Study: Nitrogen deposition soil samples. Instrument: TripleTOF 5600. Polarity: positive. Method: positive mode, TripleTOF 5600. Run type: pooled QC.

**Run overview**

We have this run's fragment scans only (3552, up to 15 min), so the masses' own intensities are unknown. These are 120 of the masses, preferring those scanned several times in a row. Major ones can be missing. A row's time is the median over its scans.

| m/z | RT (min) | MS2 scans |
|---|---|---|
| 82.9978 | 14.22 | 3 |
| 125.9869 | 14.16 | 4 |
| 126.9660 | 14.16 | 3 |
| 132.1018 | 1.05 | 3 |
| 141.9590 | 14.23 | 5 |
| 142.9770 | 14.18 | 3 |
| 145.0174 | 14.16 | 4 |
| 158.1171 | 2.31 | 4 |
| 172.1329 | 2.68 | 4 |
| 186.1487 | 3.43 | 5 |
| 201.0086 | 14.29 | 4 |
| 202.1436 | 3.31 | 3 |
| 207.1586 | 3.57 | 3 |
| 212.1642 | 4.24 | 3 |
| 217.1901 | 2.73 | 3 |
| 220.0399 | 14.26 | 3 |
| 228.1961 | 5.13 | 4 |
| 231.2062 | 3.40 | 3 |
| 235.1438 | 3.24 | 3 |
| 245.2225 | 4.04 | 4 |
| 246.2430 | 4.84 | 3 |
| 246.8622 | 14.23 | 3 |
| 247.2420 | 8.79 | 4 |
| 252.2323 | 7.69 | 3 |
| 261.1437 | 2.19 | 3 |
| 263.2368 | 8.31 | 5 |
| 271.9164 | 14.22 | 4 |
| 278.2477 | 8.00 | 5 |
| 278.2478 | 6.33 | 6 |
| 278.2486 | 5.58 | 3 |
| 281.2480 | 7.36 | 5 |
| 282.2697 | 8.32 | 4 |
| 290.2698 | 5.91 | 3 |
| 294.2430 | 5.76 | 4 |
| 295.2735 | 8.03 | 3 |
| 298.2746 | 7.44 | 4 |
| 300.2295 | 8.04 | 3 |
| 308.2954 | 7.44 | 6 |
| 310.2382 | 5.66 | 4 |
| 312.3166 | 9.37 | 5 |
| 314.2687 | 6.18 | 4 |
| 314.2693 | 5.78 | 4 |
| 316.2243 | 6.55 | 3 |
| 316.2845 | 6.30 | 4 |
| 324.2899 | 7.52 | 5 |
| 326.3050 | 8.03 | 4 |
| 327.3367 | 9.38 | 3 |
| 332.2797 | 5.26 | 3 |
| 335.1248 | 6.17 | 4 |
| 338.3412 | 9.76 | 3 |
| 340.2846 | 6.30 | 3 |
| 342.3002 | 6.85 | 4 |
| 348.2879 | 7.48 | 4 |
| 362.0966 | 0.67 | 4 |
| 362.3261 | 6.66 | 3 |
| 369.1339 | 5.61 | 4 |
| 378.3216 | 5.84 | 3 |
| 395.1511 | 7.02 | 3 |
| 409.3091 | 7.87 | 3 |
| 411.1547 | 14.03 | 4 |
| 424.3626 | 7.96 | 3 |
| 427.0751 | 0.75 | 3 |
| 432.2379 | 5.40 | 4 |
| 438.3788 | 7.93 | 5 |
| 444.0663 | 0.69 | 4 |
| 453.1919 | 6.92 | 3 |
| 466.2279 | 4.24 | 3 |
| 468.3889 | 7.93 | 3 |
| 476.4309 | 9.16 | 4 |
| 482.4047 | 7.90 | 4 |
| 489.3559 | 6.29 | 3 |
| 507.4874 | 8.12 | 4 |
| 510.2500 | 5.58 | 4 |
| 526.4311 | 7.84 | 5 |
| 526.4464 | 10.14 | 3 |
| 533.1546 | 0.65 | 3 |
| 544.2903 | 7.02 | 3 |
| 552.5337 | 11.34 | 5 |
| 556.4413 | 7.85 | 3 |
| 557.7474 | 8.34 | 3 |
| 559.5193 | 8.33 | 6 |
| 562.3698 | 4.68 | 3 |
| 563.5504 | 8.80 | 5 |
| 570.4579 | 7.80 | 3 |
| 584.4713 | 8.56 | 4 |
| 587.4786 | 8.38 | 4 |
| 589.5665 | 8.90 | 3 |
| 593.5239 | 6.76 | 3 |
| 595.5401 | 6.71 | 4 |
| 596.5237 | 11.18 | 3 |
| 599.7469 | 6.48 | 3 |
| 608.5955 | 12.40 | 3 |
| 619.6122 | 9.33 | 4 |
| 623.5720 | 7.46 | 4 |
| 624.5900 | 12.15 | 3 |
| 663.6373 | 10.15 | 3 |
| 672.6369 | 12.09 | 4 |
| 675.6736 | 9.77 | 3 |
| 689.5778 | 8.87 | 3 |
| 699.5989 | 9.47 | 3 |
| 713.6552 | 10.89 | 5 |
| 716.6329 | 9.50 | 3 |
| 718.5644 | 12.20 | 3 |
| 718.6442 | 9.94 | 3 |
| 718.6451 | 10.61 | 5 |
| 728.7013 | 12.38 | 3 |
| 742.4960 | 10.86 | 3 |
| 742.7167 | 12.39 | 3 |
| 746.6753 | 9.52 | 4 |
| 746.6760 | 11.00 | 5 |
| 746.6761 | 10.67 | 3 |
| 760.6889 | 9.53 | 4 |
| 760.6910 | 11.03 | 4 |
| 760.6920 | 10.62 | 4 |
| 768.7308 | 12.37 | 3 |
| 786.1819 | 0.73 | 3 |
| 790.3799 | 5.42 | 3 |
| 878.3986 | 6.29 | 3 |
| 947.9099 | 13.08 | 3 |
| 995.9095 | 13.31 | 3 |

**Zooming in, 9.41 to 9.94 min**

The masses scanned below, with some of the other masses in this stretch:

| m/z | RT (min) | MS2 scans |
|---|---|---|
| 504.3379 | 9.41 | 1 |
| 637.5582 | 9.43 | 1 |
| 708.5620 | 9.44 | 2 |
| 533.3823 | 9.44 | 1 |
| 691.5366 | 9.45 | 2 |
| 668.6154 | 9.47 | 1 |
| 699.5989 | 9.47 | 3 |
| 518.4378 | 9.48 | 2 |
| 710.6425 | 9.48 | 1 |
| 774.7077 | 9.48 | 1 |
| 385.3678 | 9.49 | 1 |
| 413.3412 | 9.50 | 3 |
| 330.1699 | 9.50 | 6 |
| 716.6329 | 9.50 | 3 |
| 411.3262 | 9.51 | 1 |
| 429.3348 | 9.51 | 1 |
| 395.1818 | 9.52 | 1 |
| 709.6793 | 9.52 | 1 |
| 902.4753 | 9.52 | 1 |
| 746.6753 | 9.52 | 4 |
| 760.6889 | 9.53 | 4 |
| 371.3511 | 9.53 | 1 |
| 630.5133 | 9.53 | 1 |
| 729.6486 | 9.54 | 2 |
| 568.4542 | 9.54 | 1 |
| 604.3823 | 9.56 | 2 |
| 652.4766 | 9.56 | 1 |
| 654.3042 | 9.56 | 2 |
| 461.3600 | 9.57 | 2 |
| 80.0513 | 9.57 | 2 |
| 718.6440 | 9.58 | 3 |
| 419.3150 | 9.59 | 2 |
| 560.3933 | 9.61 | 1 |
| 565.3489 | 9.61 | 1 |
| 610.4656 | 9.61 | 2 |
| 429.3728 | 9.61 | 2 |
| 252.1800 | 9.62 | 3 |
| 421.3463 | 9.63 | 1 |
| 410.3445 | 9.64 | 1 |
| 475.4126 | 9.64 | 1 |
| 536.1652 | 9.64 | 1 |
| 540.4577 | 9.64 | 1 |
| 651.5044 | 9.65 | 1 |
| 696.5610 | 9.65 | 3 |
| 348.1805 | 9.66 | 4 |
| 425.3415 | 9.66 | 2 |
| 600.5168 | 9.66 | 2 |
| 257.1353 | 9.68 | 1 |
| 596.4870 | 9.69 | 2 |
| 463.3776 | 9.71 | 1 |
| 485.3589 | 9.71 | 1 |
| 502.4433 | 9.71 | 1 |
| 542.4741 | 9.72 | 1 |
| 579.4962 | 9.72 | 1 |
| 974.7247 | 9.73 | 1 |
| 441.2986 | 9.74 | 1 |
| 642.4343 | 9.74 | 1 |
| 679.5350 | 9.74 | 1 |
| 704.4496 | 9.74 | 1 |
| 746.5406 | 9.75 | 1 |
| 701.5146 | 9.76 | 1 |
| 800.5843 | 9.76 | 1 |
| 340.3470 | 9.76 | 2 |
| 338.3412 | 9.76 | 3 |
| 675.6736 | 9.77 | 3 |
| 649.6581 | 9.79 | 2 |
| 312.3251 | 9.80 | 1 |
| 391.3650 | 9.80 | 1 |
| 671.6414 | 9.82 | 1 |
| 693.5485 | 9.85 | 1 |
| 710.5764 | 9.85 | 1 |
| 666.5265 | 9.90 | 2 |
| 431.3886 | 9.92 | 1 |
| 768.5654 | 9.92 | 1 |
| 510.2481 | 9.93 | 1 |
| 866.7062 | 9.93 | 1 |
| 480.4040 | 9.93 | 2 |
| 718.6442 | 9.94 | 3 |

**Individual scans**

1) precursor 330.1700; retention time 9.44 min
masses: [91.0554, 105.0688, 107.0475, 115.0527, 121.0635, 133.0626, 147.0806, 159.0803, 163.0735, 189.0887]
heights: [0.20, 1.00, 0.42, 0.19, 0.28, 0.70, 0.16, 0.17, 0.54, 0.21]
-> Tentative composition C19H24NO4+. Another ion of the same compound would help confirm this.

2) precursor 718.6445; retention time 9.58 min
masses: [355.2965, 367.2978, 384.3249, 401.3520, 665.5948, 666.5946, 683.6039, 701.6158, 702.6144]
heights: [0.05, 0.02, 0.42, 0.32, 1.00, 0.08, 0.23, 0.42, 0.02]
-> C44H84N3O4+; most likely C44H80N2O4 as [M+NH4]+. No structure assigned.
Peaks:
401.3520 C26H45N2O+
665.5948 C44H77N2O2+ (2 H2O + NH3 lost)
666.5946 C43H76N3O2+
683.6039 C44H79N2O3+ (H2O + NH3 lost)
701.6158 C44H81N2O4+ (NH3 lost)

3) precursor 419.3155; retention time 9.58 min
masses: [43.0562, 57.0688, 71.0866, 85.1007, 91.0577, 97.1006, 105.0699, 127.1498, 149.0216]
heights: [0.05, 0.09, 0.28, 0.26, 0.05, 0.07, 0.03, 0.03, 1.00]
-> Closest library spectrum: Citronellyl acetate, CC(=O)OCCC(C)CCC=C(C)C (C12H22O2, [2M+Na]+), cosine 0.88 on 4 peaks; too weak to name it. No formula scored well. Fragments with one fitting formula: 97.1006 C7H13+, 85.1007 C6H13+, 71.0866 C5H11+, 57.0688 C4H9+.

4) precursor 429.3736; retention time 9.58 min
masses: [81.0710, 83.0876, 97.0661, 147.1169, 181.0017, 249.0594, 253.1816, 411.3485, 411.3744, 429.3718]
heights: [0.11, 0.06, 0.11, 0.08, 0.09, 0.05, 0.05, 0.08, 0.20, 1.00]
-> Tentative composition C29H49O2+. A better scan would help confirm this.

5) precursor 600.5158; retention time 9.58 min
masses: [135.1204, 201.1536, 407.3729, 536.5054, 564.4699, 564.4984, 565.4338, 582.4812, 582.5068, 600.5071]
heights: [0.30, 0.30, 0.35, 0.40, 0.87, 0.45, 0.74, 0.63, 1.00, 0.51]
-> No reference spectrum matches. No formula scored well. Neutral losses: H2O to 582.5068, 2 H2O to 564.4984.

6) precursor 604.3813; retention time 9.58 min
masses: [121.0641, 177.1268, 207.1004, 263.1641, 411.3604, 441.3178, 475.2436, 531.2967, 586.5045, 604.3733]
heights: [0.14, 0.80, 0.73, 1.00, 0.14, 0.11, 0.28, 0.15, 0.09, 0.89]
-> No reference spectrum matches. Ranked ion formulas (unconfirmed): C34H54NO8+ 0.09.

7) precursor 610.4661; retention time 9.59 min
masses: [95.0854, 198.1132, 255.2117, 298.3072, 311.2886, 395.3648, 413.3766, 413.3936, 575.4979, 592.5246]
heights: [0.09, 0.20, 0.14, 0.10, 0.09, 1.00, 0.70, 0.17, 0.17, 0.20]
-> Tentative composition C35H64NO7+.

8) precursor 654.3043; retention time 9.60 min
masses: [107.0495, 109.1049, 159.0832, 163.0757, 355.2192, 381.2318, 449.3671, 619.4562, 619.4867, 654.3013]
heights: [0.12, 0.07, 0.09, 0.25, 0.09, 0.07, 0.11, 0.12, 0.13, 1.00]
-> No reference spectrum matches. No formula scored well.

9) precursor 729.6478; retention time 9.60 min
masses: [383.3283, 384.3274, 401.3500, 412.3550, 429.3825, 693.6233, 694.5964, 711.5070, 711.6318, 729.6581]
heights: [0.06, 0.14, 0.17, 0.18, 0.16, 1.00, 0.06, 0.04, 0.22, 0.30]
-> C46H85N2O4+; most likely C46H84N2O4 as [M+H]+. No structure assigned.
Peaks:
384.3274 C26H42NO+
429.3825 C28H49N2O+
693.6233 C46H81N2O2+ (2 H2O lost)
729.6581 C46H85N2O4+ (precursor)

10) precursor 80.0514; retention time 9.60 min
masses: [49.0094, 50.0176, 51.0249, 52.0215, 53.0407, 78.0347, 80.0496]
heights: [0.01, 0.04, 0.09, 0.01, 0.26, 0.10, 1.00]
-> Ion formula C5H6N+; adduct and structure open.

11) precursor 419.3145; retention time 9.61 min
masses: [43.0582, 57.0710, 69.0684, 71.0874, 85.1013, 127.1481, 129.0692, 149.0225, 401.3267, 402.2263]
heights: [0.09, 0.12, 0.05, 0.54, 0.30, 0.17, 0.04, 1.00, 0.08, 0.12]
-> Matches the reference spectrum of Bis(3,5,5-trimethylhexyl) phthalate. Formula C26H42O4, ion [M+H]+, structure CC(CCOC(=O)c1ccccc1C(=O)OCCC(C)CC(C)(C)C)CC(C)(C)C. No standard was run, so an isomer is possible.
Peaks:
57.0710 C4H9+
85.1013 C6H13+
127.1481 C9H19+
149.0225 C8H5O3+

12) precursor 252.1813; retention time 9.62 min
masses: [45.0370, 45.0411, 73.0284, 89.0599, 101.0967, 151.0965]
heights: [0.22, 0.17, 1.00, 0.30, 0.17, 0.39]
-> Tentatively 2-[2-(2-butoxyethoxy)ethoxy]ethyl formate, CCCCOCCOCCOCCOC=O (C11H22O5, [M+NH4]+). Likely class: Carboxylic acids and derivatives.
Peaks:
73.0284 C3H5O2+
89.0599 C4H9O2+ (C7H17NO3 lost)
101.0967 C6H13O+ (C5H13NO4 lost)
151.0965 C6H15O4+ (C5H11NO lost)
Structure candidates for C11H22O5 [M+NH4]+, most likely first:
2-[2-(2-butoxyethoxy)ethoxy]ethyl formate, CCCCOCCOCCOCCOC=O: 0.50
not listed: 0.50

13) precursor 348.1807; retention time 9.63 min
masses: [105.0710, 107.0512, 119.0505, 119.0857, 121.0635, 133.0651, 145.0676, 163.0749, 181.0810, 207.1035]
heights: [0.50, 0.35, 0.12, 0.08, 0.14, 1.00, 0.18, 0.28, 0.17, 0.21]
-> C19H26NO5+; most likely C19H22O5 as [M+NH4]+. No structure assigned.
Peaks:
105.0710 C8H9+
119.0505 C8H7O+
119.0857 C9H11+
121.0635 C8H9O+
133.0651 C9H9O+
163.0749 C10H11O2+ (C9H15NO3 lost)
207.1035 C12H15O3+ (C7H11NO2 lost)
Structure candidates for C19H22O5 [M+NH4]+, most likely first:
OCC(O)COc1ccc(Cc2ccc(OCC3CO3)cc2)cc1: 0.14
OCC(O)COc1ccccc1Cc1ccccc1OCC1CO1: 0.06
OCC(O)COc1ccccc1Cc1ccc(OCC2CO2)cc1: 0.05
not listed: 0.75

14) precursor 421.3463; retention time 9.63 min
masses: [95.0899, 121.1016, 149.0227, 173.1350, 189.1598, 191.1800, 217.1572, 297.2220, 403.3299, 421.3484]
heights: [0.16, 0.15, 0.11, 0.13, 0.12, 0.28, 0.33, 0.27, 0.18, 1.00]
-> Ion formula C30H45O+; adduct and structure open.
Peaks:
121.1016 C9H13+
191.1800 C14H23+
217.1572 C15H21O+
297.2220 C21H29O+ (C9H16 lost)
421.3484 C30H45O+ (precursor)

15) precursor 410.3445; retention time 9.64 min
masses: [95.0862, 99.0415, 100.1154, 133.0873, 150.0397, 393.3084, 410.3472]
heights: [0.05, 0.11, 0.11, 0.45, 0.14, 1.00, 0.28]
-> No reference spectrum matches. Ranked ion formulas (unconfirmed): C25H48NOS+ 0.19. Fragments with one fitting formula: 95.0862 C7H11+.

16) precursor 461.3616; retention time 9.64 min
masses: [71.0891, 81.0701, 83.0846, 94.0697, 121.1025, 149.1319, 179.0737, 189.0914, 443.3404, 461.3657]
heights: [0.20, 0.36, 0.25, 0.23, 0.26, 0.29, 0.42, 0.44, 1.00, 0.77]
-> Tentative composition C29H49O4+. Another ion of the same compound would help confirm this.

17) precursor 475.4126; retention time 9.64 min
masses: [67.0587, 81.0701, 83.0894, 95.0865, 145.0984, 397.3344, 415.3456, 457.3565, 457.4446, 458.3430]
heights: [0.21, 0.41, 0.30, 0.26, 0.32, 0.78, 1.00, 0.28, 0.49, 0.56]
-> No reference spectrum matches. No formula scored well. Fragments with one fitting formula: 95.0865 C7H11+, 81.0701 C6H9+.

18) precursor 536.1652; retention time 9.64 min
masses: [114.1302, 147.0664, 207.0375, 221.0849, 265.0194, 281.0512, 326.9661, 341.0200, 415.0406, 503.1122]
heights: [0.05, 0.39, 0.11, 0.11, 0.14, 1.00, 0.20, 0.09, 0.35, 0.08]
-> Reads as siloxane background ion.

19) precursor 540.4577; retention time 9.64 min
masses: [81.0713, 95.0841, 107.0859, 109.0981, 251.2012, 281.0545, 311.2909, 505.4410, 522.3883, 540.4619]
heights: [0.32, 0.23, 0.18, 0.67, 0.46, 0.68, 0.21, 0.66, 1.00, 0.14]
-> Tentative composition C32H62NO5+. A better scan would help confirm this.

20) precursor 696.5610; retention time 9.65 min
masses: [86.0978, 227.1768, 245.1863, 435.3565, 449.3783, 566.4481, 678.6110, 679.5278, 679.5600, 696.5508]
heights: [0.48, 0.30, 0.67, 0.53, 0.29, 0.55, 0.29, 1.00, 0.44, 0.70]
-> C38H74N5O6+; most likely C38H70N4O6 as [M+NH4]+. No structure assigned. A better scan would help confirm this.
Peaks:
86.0978 C5H12N+
227.1768 C12H23N2O2+
245.1863 C12H25N2O3+
449.3783 C27H49N2O3+
566.4481 C32H60N3O5+ (C6H14N2O lost)

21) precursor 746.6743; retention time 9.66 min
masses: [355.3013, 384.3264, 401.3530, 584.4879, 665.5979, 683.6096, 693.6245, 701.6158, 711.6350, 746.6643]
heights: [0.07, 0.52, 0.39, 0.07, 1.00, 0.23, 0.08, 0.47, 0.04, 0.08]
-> Appears at about the same time as scan 9, and the two masses fit one molecule, C46H84N2O4, as [M+H]+ there and [M+NH4]+ here. So this ion is probably C46H88N3O4+.
Peaks:
355.3013 C25H39O+
384.3264 C26H42NO+
401.3530 C26H45N2O+
665.5979 C44H77N2O2+
683.6096 C44H79N2O3+
693.6245 C46H81N2O2+ (2 H2O + NH3 lost)
701.6158 C44H81N2O4+ (C2H7N lost)
711.6350 C46H83N2O3+ (H2O + NH3 lost)

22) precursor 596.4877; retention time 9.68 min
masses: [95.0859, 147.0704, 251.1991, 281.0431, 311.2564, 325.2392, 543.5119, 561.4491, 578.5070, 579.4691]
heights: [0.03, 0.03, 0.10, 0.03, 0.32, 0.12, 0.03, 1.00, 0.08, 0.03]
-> Tentative composition C35H66NO6+.
Peaks:
251.1991 C16H27O2+
311.2564 C19H35O3+
325.2392 C19H33O4+
561.4491 C35H61O5+ (H2O + NH3 lost)

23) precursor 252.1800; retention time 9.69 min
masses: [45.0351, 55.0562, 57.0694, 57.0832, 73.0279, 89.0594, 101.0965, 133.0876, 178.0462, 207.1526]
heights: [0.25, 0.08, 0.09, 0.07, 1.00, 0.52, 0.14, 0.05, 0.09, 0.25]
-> Tentatively 2-[2-(2-butoxyethoxy)ethoxy]ethyl formate, CCCCOCCOCCOCCOC=O (C11H22O5, [M+NH4]+). Likely class: Carboxylic acids and derivatives.
Peaks:
57.0694 C4H9+ (C7H17NO5 lost)
73.0279 C3H5O2+
89.0594 C4H9O2+ (C7H17NO3 lost)
101.0965 C6H13O+ (C5H13NO4 lost)
Structure candidates for C11H22O5 [M+NH4]+, most likely first:
2-[2-(2-butoxyethoxy)ethoxy]ethyl formate, CCCCOCCOCCOCCOC=O: 0.52
not listed: 0.48

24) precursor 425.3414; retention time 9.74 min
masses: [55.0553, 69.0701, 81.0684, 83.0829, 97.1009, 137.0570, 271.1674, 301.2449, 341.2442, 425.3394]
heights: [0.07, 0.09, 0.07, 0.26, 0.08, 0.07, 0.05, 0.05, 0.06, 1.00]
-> Tentative composition C29H45O2+.

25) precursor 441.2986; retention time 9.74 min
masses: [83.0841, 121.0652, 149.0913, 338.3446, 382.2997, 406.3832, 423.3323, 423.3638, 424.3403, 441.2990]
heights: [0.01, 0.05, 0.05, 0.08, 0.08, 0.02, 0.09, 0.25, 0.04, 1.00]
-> Ion formula C26H42NaO4+; adduct and structure open. Another ion of the same compound would help confirm this.

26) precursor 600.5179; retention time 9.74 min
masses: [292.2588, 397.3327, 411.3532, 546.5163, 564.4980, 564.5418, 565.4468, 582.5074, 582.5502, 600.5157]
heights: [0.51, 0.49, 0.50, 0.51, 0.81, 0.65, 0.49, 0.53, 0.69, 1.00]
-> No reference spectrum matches. No formula scored well. Neutral losses: H2O to 582.5074, HCl to 564.5418, 2 H2O to 564.4980.

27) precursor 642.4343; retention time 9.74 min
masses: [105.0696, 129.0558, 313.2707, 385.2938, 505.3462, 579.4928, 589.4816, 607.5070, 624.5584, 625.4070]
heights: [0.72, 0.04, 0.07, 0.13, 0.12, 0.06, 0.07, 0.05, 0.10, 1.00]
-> Tentative composition C38H60NO7+.
Peaks:
105.0696 C8H9+
129.0558 C6H9O3+
385.2938 C22H41O5+
625.4070 C38H57O7+ (NH3 lost)
Structure candidates for C38H56O7 [M+NH4]+, most likely first:
CCCCCCCCCCCCCCCC(=O)OCC(O)C1OC(c2ccc(C)cc2)OC2COC(c3ccc(C)cc3)OC21 (in silico): 0.10
not listed: 0.90

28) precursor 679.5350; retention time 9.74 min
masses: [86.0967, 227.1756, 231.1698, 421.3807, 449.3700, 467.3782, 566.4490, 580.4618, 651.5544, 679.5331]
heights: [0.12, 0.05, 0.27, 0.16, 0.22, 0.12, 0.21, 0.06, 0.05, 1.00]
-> C38H71N4O6+; most likely C38H70N4O6 as [M+H]+. No structure assigned.
Peaks:
86.0967 C5H12N+
227.1756 C12H23N2O2+
231.1698 C11H23N2O3+
421.3807 C26H49N2O2+
467.3782 C22H51N4O6+
566.4490 C32H60N3O5+ (C6H11NO lost)
580.4618 C34H62NO6+ (C4H9N3 lost)
679.5331 C38H71N4O6+ (precursor)

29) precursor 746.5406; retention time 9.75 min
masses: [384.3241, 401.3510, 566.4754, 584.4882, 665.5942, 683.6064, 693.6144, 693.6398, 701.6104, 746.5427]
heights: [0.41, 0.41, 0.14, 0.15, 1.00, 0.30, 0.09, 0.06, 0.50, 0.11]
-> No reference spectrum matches. No formula scored well. Neutral losses: C6H10O5 to 584.4882, C6H12O6 to 566.4754.

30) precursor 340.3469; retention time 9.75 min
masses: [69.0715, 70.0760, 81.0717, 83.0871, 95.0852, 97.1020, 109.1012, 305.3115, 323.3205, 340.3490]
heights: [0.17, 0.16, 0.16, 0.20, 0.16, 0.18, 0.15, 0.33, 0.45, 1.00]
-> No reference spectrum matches. No formula scored well. Neutral losses: NH3 to 323.3205, H2O + NH3 to 305.3115. Fragments with one fitting formula: 97.1020 C7H13+, 83.0871 C6H11+.

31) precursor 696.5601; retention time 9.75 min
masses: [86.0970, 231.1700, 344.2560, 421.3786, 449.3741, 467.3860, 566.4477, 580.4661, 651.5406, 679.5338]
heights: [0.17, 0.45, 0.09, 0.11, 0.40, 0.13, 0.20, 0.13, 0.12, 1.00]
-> C38H74N5O6+; most likely C38H70N4O6 as [M+NH4]+. No structure assigned.
Peaks:
86.0970 C5H12N+
231.1700 C11H23N2O3+
467.3860 C27H51N2O4+
580.4661 C33H62N3O5+ (C5H12N2O lost)
651.5406 C37H71N4O5+ (CH3NO lost)
679.5338 C38H71N4O6+ (NH3 lost)

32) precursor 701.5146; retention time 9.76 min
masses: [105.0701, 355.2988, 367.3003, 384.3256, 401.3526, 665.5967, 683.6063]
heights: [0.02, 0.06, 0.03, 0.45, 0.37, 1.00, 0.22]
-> Elutes with scan 28, and the two masses fit one molecule, C38H70N4O6, as [M+H]+ there and [M+Na]+ here. That would make the ion C38H70N4NaO6+.

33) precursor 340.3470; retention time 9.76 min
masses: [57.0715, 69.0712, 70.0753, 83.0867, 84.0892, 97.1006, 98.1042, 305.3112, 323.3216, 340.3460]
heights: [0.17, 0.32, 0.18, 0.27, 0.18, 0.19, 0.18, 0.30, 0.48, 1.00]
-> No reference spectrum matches. No formula scored well. Neutral losses: NH3 to 323.3216, H2O + NH3 to 305.3112. Fragments with one fitting formula: 97.1006 C7H13+, 83.0867 C6H11+, 69.0712 C5H9+.

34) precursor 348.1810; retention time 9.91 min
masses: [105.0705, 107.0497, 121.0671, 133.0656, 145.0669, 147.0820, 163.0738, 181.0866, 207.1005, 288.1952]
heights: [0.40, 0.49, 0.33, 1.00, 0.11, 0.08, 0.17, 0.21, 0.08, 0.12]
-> C19H26NO5+; most likely C19H22O5 as [M+NH4]+. No structure assigned.
Peaks:
105.0705 C8H9+
107.0497 C7H7O+
133.0656 C9H9O+
147.0820 C10H11O+
181.0866 C10H13O3+ (C9H13NO2 lost)
207.1005 C12H15O3+ (C7H11NO2 lost)
Structure candidates for C19H22O5 [M+NH4]+, most likely first:
OCC(O)COc1ccc(Cc2ccc(OCC3CO3)cc2)cc1: 0.14
OCC(O)COc1ccccc1Cc1ccccc1OCC1CO1: 0.06
OCC(O)COc1ccccc1Cc1ccc(OCC2CO2)cc1: 0.05
not listed: 0.75

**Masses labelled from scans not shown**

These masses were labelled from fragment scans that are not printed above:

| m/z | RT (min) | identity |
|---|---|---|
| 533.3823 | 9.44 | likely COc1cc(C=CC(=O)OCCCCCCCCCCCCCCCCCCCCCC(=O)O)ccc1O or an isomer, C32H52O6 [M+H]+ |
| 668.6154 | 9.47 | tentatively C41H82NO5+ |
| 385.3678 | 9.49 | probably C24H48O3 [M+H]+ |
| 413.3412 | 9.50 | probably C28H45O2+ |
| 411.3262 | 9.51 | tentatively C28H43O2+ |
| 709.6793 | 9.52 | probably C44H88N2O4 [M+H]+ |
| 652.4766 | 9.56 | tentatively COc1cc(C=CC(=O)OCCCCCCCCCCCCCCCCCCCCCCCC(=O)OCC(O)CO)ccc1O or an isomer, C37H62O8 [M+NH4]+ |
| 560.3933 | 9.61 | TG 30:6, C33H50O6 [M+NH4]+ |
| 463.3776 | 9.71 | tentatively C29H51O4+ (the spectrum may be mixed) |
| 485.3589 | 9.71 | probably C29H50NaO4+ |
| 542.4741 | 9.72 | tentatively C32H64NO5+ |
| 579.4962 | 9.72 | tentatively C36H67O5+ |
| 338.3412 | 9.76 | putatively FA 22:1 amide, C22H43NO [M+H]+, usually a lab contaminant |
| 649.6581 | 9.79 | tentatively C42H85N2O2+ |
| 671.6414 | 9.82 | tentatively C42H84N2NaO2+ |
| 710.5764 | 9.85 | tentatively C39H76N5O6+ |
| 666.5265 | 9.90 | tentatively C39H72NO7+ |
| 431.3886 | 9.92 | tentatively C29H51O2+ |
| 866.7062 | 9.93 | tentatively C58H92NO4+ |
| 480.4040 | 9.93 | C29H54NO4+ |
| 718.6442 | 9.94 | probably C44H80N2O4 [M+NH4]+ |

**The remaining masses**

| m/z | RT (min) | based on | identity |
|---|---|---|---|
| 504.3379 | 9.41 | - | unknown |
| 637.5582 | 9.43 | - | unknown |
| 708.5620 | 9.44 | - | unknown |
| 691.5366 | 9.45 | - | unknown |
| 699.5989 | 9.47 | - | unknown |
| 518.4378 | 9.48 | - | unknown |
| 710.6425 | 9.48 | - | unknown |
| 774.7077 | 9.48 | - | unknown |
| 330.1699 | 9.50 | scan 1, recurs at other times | tentatively C19H24NO4+ (perhaps background, or a peak's tail) |
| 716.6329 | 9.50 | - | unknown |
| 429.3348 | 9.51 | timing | probably [M+2Na-H]+ of the molecule that gives 385.3678 (C24H48O3) |
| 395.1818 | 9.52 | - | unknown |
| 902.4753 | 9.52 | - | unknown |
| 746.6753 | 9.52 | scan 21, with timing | probably [M+NH4]+ of the molecule that gives 729.6486 (C46H84N2O4) |
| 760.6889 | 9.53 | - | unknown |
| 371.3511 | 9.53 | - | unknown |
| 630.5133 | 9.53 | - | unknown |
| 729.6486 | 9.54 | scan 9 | probably C46H84N2O4 [M+H]+ |
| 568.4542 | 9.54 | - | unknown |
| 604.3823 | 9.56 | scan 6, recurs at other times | unknown (perhaps background, or a peak's tail) |
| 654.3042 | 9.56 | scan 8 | unknown |
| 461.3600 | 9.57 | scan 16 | tentatively C29H49O4+ |
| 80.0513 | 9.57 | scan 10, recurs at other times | probably C5H6N+ (perhaps background, or a peak's tail) |
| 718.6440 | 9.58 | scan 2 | probably C44H80N2O4 [M+NH4]+ |
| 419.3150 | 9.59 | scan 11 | putatively Bis(3,5,5-trimethylhexyl) phthalate or an isomer, C26H42O4 [M+H]+, usually a lab contaminant |
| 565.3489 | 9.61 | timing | probably [M+Na]+ of the molecule that gives 560.3933 (TG 30:6) |
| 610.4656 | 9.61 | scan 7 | tentatively C35H64NO7+ |
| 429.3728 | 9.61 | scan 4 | tentatively C29H49O2+ |
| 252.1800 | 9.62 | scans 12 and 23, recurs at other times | tentatively 2-[2-(2-butoxyethoxy)ethoxy]ethyl formate, C11H22O5 [M+NH4]+, usually a lab contaminant (perhaps background, or a peak's tail) |
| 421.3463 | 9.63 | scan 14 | C30H45O+ |
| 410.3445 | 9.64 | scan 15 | unknown |
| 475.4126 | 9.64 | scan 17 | unknown |
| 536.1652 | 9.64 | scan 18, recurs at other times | probably a siloxane background ion (perhaps background, or a peak's tail) |
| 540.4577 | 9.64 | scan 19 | tentatively C32H62NO5+ |
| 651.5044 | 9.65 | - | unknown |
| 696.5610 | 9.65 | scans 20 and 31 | probably C38H70N4O6 [M+NH4]+ |
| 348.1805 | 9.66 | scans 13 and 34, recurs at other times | probably C19H22O5 [M+NH4]+ (perhaps background, or a peak's tail) |
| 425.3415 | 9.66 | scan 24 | tentatively C29H45O2+ |
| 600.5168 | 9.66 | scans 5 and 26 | unknown |
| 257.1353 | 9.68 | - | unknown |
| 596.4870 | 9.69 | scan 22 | tentatively C35H66NO6+ |
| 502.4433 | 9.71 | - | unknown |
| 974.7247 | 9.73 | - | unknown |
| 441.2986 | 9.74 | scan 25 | probably C26H42NaO4+ |
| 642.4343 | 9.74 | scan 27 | tentatively C38H60NO7+ |
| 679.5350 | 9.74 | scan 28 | probably C38H70N4O6 [M+H]+ |
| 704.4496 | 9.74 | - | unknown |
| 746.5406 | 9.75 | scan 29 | unknown |
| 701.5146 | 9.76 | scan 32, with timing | probably [M+Na]+ of the molecule that gives 679.5350 (C38H70N4O6) |
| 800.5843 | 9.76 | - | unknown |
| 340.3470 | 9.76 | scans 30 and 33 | unknown |
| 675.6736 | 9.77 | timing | probably [2M+H]+ of the molecule that gives 338.3412 (putatively FA 22:1 amide), usually a lab contaminant |
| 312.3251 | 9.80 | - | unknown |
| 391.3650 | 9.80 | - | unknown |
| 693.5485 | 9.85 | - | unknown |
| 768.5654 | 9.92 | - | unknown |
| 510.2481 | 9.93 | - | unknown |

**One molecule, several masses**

- At 9.49 min, 2 masses probably come from one molecule, C24H48O3: 385.3678 [M+H]+ and 429.3348 [M+2Na-H]+.
- At 9.54 min, 2 masses probably come from one molecule, C46H84N2O4: 729.6486 [M+H]+ and 746.6753 [M+NH4]+.
- At 9.61 min, 2 masses probably come from one molecule, TG 30:6 (C33H50O6): 560.3933 [M+NH4]+ and 565.3489 [M+Na]+.
- At 9.74 min, 2 masses probably come from one molecule, C38H70N4O6: 679.5350 [M+H]+ and 701.5146 [M+Na]+.
- At 9.76 min, 2 masses probably come from one molecule, putatively FA 22:1 amide (C22H43NO), usually a lab contaminant: 338.3412 [M+H]+ and 675.6736 [2M+H]+.